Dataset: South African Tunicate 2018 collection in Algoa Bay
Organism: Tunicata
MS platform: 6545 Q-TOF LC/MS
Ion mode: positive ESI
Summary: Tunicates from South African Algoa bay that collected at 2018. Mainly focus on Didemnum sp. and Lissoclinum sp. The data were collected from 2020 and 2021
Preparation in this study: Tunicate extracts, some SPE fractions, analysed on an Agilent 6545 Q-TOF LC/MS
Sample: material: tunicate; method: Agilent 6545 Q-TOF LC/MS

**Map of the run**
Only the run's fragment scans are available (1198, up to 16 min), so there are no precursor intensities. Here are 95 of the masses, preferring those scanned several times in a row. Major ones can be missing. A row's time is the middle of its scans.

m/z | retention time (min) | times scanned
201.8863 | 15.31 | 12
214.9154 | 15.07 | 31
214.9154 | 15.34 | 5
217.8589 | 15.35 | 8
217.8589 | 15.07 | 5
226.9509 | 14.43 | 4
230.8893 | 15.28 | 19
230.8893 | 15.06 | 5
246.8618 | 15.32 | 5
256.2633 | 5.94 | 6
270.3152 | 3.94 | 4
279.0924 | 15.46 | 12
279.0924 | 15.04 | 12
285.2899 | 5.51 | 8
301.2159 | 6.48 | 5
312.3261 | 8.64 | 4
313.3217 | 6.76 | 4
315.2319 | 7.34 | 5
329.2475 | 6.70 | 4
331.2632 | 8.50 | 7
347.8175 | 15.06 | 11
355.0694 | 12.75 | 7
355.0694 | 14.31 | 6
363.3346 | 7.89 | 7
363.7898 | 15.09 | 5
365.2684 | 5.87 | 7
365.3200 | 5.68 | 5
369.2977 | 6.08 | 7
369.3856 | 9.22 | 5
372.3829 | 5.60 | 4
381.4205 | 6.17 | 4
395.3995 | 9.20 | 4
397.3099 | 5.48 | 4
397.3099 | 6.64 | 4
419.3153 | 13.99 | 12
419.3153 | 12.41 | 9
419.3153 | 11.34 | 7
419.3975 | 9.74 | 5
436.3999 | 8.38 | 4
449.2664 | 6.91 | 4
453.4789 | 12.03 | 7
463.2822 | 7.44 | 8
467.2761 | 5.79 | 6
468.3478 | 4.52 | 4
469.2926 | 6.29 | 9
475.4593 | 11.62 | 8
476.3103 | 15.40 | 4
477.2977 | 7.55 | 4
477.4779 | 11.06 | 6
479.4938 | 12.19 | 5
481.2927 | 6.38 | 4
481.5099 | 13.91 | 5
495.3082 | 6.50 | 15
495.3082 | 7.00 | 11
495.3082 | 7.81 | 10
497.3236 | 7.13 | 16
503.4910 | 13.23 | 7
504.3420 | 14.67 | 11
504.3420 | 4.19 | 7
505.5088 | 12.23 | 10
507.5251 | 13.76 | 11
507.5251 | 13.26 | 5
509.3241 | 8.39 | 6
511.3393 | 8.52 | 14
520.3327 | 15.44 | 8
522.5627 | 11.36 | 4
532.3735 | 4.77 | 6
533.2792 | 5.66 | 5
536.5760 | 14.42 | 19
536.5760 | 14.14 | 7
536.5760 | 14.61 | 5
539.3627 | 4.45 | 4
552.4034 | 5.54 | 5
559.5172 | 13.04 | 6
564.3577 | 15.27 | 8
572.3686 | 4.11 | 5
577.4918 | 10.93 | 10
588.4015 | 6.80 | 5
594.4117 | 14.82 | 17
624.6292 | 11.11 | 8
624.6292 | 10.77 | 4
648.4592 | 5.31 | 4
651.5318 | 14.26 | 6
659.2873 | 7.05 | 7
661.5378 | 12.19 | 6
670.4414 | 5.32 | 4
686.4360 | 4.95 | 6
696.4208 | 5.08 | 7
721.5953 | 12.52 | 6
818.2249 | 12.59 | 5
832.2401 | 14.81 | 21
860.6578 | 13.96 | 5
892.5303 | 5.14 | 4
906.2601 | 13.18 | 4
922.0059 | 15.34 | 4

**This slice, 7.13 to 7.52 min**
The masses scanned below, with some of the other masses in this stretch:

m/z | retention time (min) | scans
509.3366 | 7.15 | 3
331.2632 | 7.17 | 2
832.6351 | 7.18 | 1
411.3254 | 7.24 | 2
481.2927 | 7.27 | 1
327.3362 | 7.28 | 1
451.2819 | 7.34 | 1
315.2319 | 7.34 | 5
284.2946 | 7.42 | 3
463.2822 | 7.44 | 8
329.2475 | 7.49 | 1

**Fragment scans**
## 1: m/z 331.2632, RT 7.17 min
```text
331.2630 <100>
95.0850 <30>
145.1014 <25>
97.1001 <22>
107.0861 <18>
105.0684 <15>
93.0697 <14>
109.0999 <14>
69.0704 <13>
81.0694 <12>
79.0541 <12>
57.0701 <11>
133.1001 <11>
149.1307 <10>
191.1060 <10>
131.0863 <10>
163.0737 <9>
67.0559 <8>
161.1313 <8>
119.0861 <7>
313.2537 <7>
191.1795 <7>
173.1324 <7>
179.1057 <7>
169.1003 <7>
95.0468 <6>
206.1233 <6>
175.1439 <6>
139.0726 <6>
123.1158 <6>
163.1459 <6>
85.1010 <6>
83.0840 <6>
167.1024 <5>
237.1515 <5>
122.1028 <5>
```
The ion is C22H35O2+.
Peaks: 57.0701: C4H9+; 69.0704: C5H9+; 79.0541: C6H7+; 81.0694: C6H9+; 85.1010: C6H13+; 93.0697: C7H9+; 95.0850: C7H11+; 97.1001: C7H13+; 105.0684: C8H9+; 109.0999: C8H13+; 123.1158: C9H15+; 133.1001: C10H13+; 145.1014: C11H13+; 161.1313: C12H17+; 163.0737: C10H11O2+; 169.1003: C13H13+; 173.1324: C13H17+; 179.1057: C11H15O2+; 191.1060: C12H15O2+; 191.1795: C14H23+; 331.2630: precursor

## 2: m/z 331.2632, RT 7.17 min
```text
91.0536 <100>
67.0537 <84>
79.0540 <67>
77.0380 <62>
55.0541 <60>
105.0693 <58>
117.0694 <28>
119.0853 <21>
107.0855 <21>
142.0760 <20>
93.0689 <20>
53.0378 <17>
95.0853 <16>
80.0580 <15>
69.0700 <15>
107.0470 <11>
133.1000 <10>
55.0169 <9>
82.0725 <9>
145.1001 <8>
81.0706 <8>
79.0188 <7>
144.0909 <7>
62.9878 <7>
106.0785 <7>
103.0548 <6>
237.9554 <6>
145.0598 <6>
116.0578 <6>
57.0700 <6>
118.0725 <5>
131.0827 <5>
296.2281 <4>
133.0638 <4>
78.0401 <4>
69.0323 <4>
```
Ion C22H35O2+, likely [M+H]+ of C22H34O2; structure open.
Peaks: 53.0378: C4H5+; 55.0169: C3H3O+; 55.0541: C4H7+; 57.0700: C4H9+; 67.0537: C5H7+; 69.0323: C4H5O+; 69.0700: C5H9+; 77.0380: C6H5+; 79.0540: C6H7+; 91.0536: C7H7+; 93.0689: C7H9+; 95.0853: C7H11+; 105.0693: C8H9+; 107.0855: C8H11+; 117.0694: C9H9+; 119.0853: C9H11+; 133.0638: C9H9O+; 133.1000: C10H13+; 145.1001: C11H13+

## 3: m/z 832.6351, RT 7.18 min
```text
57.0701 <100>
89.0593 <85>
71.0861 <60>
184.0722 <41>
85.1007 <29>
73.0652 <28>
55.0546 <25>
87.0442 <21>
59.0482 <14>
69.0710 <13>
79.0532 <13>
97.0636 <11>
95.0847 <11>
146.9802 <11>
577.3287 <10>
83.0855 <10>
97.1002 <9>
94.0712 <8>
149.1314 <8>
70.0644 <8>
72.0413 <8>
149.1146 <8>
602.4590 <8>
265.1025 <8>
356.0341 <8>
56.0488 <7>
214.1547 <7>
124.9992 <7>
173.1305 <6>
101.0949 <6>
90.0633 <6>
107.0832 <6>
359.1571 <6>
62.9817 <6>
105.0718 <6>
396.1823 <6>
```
Fragments with one fitting formula: 149.1314 C11H17+, 97.1002 C7H13+, 95.0847 C7H11+, 89.0593 C4H9O2+, 87.0442 C4H7O2+, 85.1007 C6H13+, 83.0855 C6H11+, 79.0532 C6H7+, 73.0652 C4H9O+, 70.0644 C4H8N+, 59.0482 C3H7O+, 57.0701 C4H9+, 56.0488 C3H6N+, 55.0546 C4H7+. Commonly read as 89.0593 (polyethylene glycol unit), though other structures fit.

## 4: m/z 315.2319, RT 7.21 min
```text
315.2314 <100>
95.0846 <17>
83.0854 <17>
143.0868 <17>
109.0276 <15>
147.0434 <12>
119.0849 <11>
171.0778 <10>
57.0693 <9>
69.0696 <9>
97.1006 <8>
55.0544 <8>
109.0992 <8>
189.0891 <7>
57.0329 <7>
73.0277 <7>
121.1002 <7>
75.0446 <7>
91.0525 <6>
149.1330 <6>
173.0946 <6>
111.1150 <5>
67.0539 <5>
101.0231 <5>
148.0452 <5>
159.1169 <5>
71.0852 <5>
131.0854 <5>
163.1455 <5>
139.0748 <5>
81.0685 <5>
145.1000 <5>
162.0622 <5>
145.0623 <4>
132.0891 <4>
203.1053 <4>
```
Ion C21H31O2+, likely [M+H]+ of C21H30O2; structure open. A better scan would help confirm this.
Peaks: 55.0544: C4H7+; 57.0329: C3H5O+; 57.0693: C4H9+; 67.0539: C5H7+; 69.0696: C5H9+; 71.0852: C5H11+; 73.0277: C3H5O2+; 75.0446: C3H7O2+; 81.0685: C6H9+; 83.0854: C6H11+; 95.0846: C7H11+; 97.1006: C7H13+; 109.0276: C6H5O2+; 119.0849: C9H11+; 121.1002: C9H13+; 131.0854: C10H11+; 139.0748: C8H11O2+; 145.1000: C11H13+; 147.0434: C9H7O2+; 159.1169: C12H15+; 173.0946: C12H13O+; 189.0891: C12H13O2+; 203.1053: C13H15O2+; 315.2314: precursor

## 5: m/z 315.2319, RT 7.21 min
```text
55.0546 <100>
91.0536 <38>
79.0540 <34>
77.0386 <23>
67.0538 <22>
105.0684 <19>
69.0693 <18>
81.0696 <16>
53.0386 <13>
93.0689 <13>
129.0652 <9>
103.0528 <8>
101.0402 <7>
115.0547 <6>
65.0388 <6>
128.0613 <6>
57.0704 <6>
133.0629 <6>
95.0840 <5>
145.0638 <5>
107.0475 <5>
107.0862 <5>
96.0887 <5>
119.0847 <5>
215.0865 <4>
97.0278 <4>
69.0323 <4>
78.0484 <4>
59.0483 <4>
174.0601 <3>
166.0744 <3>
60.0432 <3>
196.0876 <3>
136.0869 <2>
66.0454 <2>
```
Ion C21H31O2+, likely [M+H]+ of C21H30O2; structure open.
Peaks: 53.0386: C4H5+; 55.0546: C4H7+; 57.0704: C4H9+; 65.0388: C5H5+; 67.0538: C5H7+; 69.0693: C5H9+; 77.0386: C6H5+; 79.0540: C6H7+; 81.0696: C6H9+; 91.0536: C7H7+; 93.0689: C7H9+; 103.0528: C8H7+; 105.0684: C8H9+; 119.0847: C9H11+; 145.0638: C10H9O+

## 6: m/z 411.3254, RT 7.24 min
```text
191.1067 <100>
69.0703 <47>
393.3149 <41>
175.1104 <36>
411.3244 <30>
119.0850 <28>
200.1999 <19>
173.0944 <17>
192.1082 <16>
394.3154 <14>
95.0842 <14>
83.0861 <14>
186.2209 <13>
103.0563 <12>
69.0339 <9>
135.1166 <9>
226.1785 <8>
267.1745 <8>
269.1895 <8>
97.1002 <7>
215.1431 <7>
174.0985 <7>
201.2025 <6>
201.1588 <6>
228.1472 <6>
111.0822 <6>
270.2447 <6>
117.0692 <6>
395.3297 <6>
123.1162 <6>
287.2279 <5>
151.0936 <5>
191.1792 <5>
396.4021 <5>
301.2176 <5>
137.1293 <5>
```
Ion C28H43O2+, likely [M+H]+ of C28H42O2; structure open. Likely class: Steroids and steroid derivatives.
Possible structures (probability): C=C(CCC(C)C1CCC2C3=C(CCC21C)C1(C)CCC(O)CC1=CC3=O)C(C)C as [M+H]+ (in silico) 0.12; Ergosterol peroxide, CC(C)C(C)C=CC(C)C1CCC2C1(C)CCC1C23C=CC2(CC(O)CCC12C)OO3 as [M+H-H2O]+ 0.03; not listed 0.85
Peaks: 69.0339: C4H5O+; 69.0703: C5H9+; 95.0842: C7H11+; 97.1002: C7H13+; 117.0692: C9H9+; 119.0850: C9H11+; 123.1162: C9H15+; 135.1166: C10H15+; 173.0944: C12H13O+; 175.1104: C12H15O+; 191.1067: C12H15O2+; 191.1792: C14H23+; 215.1431: C15H19O+; 269.1895: C19H25O+; 393.3149: C28H41O+; 411.3244: precursor

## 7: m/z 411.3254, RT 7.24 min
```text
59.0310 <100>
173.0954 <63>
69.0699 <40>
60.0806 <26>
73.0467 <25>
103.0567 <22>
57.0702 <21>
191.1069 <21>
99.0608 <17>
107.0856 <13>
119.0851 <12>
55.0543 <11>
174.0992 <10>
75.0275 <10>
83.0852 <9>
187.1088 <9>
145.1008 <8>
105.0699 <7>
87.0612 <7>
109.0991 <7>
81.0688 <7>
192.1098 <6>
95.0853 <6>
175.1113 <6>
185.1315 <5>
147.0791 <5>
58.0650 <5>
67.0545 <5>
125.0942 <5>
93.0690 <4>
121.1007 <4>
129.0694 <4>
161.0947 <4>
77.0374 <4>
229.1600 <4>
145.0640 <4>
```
Ion formula probably C28H43O2+. Much of the strong signal is not assigned to this ion.

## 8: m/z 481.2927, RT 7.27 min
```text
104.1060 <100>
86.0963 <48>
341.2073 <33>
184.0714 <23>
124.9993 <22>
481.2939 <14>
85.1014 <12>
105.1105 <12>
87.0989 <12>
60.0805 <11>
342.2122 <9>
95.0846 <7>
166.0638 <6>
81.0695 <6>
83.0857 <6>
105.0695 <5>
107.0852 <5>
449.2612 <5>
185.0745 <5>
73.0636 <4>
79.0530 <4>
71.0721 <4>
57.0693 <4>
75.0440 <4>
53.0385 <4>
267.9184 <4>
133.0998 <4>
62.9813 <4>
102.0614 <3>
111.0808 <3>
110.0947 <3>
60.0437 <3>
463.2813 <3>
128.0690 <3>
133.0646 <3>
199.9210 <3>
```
Fragments with one fitting formula: 107.0852 C8H11+, 105.0695 C8H9+, 104.1060 C5H14NO+, 95.0846 C7H11+, 86.0963 C5H12N+, 85.1014 C6H13+, 83.0857 C6H11+, 81.0695 C6H9+, 60.0805 C3H10N+. Commonly read as 104.1060 (choline), though other structures fit.

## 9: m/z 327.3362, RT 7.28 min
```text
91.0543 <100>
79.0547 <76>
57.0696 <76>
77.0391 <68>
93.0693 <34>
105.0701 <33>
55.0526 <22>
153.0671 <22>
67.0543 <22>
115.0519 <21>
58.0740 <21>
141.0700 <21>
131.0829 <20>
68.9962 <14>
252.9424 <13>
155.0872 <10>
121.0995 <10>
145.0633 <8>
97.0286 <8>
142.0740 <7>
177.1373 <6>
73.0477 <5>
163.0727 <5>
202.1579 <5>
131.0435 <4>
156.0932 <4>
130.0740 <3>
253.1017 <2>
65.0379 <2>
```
Ion C20H43N2O+, likely [M+H]+ of C20H42N2O; structure open. A better scan would help confirm this.
Peaks: 57.0696: C4H9+; 67.0543: C5H7+; 77.0391: C6H5+; 79.0547: C6H7+; 91.0543: C7H7+; 93.0693: C7H9+; 105.0701: C8H9+

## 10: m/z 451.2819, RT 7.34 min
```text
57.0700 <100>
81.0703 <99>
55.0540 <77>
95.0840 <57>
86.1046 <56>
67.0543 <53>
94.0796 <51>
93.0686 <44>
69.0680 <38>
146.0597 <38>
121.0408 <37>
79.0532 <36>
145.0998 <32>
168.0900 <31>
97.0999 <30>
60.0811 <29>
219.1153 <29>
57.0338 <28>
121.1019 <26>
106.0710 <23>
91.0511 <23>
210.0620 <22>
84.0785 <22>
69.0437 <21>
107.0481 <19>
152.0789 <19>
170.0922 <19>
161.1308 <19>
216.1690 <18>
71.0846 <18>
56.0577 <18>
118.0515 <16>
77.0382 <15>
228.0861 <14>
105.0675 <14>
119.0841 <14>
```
Fragments with one fitting formula: 161.1308 C12H17+, 145.0998 C11H13+, 119.0841 C9H11+, 97.0999 C7H13+, 93.0686 C7H9+, 81.0703 C6H9+, 79.0532 C6H7+, 77.0382 C6H5+, 71.0846 C5H11+, 69.0437 C3H5N2+, 67.0543 C5H7+, 60.0811 C3H10N+, 57.0700 C4H9+, 57.0338 C3H5O+, 55.0540 C4H7+.

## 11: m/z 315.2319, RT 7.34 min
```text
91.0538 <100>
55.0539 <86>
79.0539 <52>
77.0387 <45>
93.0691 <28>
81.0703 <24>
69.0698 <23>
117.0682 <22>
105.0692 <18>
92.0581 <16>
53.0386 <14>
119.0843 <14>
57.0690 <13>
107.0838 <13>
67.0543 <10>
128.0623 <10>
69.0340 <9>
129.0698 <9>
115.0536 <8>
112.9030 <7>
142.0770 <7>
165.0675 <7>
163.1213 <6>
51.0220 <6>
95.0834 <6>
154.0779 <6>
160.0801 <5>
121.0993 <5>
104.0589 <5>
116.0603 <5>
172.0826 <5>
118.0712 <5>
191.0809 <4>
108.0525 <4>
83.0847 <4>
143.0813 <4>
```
Ion C21H31O2+, likely [M+H]+ of C21H30O2; structure open.
Peaks: 51.0220: C4H3+; 53.0386: C4H5+; 55.0539: C4H7+; 57.0690: C4H9+; 67.0543: C5H7+; 69.0340: C4H5O+; 69.0698: C5H9+; 77.0387: C6H5+; 79.0539: C6H7+; 81.0703: C6H9+; 91.0538: C7H7+; 93.0691: C7H9+; 105.0692: C8H9+; 115.0536: C9H7+; 119.0843: C9H11+; 129.0698: C10H9+

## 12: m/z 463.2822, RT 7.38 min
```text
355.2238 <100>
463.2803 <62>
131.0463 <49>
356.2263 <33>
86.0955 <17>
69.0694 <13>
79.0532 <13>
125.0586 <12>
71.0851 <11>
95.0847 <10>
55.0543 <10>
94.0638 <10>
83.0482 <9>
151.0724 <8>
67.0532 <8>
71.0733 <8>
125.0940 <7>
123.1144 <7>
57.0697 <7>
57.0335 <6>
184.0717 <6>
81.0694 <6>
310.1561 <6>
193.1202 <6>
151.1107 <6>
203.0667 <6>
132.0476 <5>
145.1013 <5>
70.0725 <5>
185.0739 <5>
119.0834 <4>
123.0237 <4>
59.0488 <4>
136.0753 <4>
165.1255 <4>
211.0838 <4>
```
Fragments with one fitting formula: 145.1013 C11H13+, 95.0847 C7H11+, 94.0638 C6H8N+, 86.0955 C5H12N+, 81.0694 C6H9+, 79.0532 C6H7+, 71.0851 C5H11+, 69.0694 C5H9+, 67.0532 C5H7+, 57.0697 C4H9+, 57.0335 C3H5O+, 55.0543 C4H7+.

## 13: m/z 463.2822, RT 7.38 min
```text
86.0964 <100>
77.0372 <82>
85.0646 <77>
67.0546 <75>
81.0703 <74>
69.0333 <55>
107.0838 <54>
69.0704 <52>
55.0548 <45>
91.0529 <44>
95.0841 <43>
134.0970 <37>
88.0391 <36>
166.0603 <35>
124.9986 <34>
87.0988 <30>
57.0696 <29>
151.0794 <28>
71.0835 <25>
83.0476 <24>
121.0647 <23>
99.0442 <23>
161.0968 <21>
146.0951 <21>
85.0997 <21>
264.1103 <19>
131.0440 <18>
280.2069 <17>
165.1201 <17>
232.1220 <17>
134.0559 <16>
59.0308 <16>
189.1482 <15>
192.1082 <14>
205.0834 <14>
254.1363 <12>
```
Fragments with one fitting formula: 146.0951 C10H12N+, 121.0647 C8H9O+, 99.0442 C5H7O2+, 91.0529 C7H7+, 88.0391 C3H6NO2+, 86.0964 C5H12N+, 85.0646 C5H9O+, 81.0703 C6H9+, 69.0704 C5H9+, 69.0333 C4H5O+, 67.0546 C5H7+, 57.0696 C4H9+, 55.0548 C4H7+. Commonly read as 91.0529 (benzyl or tropylium), 86.0964 (leucine or isoleucine immonium), though other structures fit.

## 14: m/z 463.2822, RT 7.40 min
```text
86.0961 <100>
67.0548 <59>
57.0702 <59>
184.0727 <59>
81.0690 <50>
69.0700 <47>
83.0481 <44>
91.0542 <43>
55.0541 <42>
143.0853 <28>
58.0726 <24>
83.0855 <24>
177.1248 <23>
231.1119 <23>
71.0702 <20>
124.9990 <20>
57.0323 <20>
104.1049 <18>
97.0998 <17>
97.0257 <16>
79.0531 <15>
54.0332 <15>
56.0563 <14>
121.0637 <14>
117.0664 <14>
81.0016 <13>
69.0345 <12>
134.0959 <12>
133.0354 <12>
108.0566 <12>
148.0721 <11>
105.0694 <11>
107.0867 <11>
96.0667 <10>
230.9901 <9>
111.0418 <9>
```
Fragments with one fitting formula: 143.0853 C11H11+, 134.0959 C9H12N+, 105.0694 C8H9+, 97.0998 C7H13+, 91.0542 C7H7+, 86.0961 C5H12N+, 83.0855 C6H11+, 81.0690 C6H9+, 79.0531 C6H7+, 69.0700 C5H9+, 67.0548 C5H7+, 57.0702 C4H9+, 57.0323 C3H5O+, 55.0541 C4H7+, 54.0332 C3H4N+. Commonly read as 91.0542 (benzyl or tropylium), though other structures fit.

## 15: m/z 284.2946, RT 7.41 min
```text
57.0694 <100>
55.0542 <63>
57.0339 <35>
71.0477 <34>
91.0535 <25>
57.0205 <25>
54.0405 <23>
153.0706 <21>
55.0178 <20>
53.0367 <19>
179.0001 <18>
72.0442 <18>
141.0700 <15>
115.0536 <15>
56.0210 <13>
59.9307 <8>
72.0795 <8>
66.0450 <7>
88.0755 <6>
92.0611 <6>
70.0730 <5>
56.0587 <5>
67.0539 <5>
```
The ion is C18H38NO+.
Possible structures for C18H37NO [M+H]+ (probability): 1-deoxy-3-dehydrosphinganine, CCCCCCCCCCCCCCCC(=O)C(C)N 0.12; not listed 0.88
Peaks: 55.0178: C3H3O+; 55.0542: C4H7+; 57.0339: C3H5O+; 57.0694: C4H9+; 67.0539: C5H7+; 72.0442: C3H6NO+; 72.0795: C4H10N+; 88.0755: C4H10NO+

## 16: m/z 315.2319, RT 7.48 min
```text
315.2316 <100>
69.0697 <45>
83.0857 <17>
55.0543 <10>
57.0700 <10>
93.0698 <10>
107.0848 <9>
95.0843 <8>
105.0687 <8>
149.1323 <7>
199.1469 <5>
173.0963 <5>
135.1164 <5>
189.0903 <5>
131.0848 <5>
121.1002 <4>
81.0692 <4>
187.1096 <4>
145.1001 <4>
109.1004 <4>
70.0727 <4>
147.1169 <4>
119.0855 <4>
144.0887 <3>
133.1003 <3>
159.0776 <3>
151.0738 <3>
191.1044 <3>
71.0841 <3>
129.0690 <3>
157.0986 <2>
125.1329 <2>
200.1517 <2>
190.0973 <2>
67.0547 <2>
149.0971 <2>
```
The ion is C21H31O2+.
Peaks: 55.0543: C4H7+; 57.0700: C4H9+; 67.0547: C5H7+; 69.0697: C5H9+; 81.0692: C6H9+; 83.0857: C6H11+; 93.0698: C7H9+; 95.0843: C7H11+; 105.0687: C8H9+; 107.0848: C8H11+; 109.1004: C8H13+; 119.0855: C9H11+; 121.1002: C9H13+; 129.0690: C10H9+; 131.0848: C10H11+; 133.1003: C10H13+; 135.1164: C10H15+; 145.1001: C11H13+; 147.1169: C11H15+; 149.1323: C11H17+; 151.0738: C9H11O2+; 189.0903: C12H13O2+; 199.1469: C15H19+; 315.2316: precursor

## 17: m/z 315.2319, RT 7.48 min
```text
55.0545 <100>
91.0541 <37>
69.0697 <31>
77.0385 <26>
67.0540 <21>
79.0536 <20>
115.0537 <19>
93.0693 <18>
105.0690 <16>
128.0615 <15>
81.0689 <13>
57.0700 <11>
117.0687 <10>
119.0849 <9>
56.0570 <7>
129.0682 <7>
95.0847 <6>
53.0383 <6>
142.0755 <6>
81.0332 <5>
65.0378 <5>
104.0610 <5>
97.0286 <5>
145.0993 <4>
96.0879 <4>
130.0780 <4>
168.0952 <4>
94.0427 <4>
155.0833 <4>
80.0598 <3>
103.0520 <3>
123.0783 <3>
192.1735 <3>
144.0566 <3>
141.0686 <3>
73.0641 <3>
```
Ion C21H31O2+, likely [M+H]+ of C21H30O2; structure open.
Peaks: 53.0383: C4H5+; 55.0545: C4H7+; 57.0700: C4H9+; 65.0378: C5H5+; 67.0540: C5H7+; 69.0697: C5H9+; 77.0385: C6H5+; 79.0536: C6H7+; 81.0332: C5H5O+; 81.0689: C6H9+; 91.0541: C7H7+; 93.0693: C7H9+; 95.0847: C7H11+; 97.0286: C5H5O2+; 105.0690: C8H9+; 115.0537: C9H7+; 117.0687: C9H9+; 119.0849: C9H11+; 128.0615: C10H8+•

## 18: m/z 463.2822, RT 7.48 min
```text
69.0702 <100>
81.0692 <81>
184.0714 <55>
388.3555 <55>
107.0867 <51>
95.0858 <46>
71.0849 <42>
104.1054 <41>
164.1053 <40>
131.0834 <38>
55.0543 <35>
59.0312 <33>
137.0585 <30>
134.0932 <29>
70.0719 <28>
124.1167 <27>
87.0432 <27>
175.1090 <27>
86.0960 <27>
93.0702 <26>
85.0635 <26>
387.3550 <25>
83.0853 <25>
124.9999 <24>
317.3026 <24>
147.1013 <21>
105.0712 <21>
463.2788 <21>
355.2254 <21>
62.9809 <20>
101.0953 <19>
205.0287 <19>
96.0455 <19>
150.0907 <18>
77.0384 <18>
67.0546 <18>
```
Fragments with one fitting formula: 150.0907 C9H12NO+, 147.1013 C7H15O3+, 95.0858 C7H11+, 93.0702 C7H9+, 87.0432 C4H7O2+, 86.0960 C5H12N+, 83.0853 C6H11+, 81.0692 C6H9+, 77.0384 C6H5+, 71.0849 C5H11+, 69.0702 C5H9+, 67.0546 C5H7+, 55.0543 C4H7+.

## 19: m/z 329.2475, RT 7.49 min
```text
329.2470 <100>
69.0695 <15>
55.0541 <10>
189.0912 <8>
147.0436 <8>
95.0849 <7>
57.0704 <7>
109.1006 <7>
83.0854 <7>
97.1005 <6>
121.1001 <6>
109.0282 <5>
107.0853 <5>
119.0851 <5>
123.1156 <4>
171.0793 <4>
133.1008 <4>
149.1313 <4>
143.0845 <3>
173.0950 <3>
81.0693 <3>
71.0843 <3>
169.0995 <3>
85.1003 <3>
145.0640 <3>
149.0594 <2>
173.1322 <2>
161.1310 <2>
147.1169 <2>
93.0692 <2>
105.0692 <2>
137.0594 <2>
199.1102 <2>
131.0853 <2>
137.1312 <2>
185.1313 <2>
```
The ion is C22H33O2+.
Peaks: 55.0541: C4H7+; 57.0704: C4H9+; 69.0695: C5H9+; 71.0843: C5H11+; 81.0693: C6H9+; 83.0854: C6H11+; 85.1003: C6H13+; 93.0692: C7H9+; 95.0849: C7H11+; 97.1005: C7H13+; 105.0692: C8H9+; 107.0853: C8H11+; 109.0282: C6H5O2+; 109.1006: C8H13+; 119.0851: C9H11+; 121.1001: C9H13+; 123.1156: C9H15+; 131.0853: C10H11+; 133.1008: C10H13+; 137.0594: C8H9O2+; 137.1312: C10H17+; 143.0845: C11H11+; 145.0640: C10H9O+; 147.0436: C9H7O2+; 147.1169: C11H15+; 149.0594: C9H9O2+; 149.1313: C11H17+; 161.1310: C12H17+; 169.0995: C13H13+; 171.0793: C12H11O+; 173.0950: C12H13O+; 173.1322: C13H17+; 185.1313: C14H17+; 199.1102: C14H15O+; 329.2470: precursor

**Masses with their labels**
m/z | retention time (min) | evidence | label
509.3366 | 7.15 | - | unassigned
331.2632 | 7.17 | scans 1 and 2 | probably C22H34O2 [M+H]+
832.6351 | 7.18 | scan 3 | unassigned
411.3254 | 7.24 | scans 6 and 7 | probably C28H42O2 [M+H]+
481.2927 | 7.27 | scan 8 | unassigned
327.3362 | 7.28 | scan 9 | probably C20H42N2O [M+H]+
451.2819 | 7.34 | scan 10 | unassigned
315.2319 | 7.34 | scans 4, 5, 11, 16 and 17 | probably C21H30O2 [M+H]+
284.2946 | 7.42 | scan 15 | C18H38NO+
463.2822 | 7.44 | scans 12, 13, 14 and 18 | unassigned
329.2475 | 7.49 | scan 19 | C22H33O2+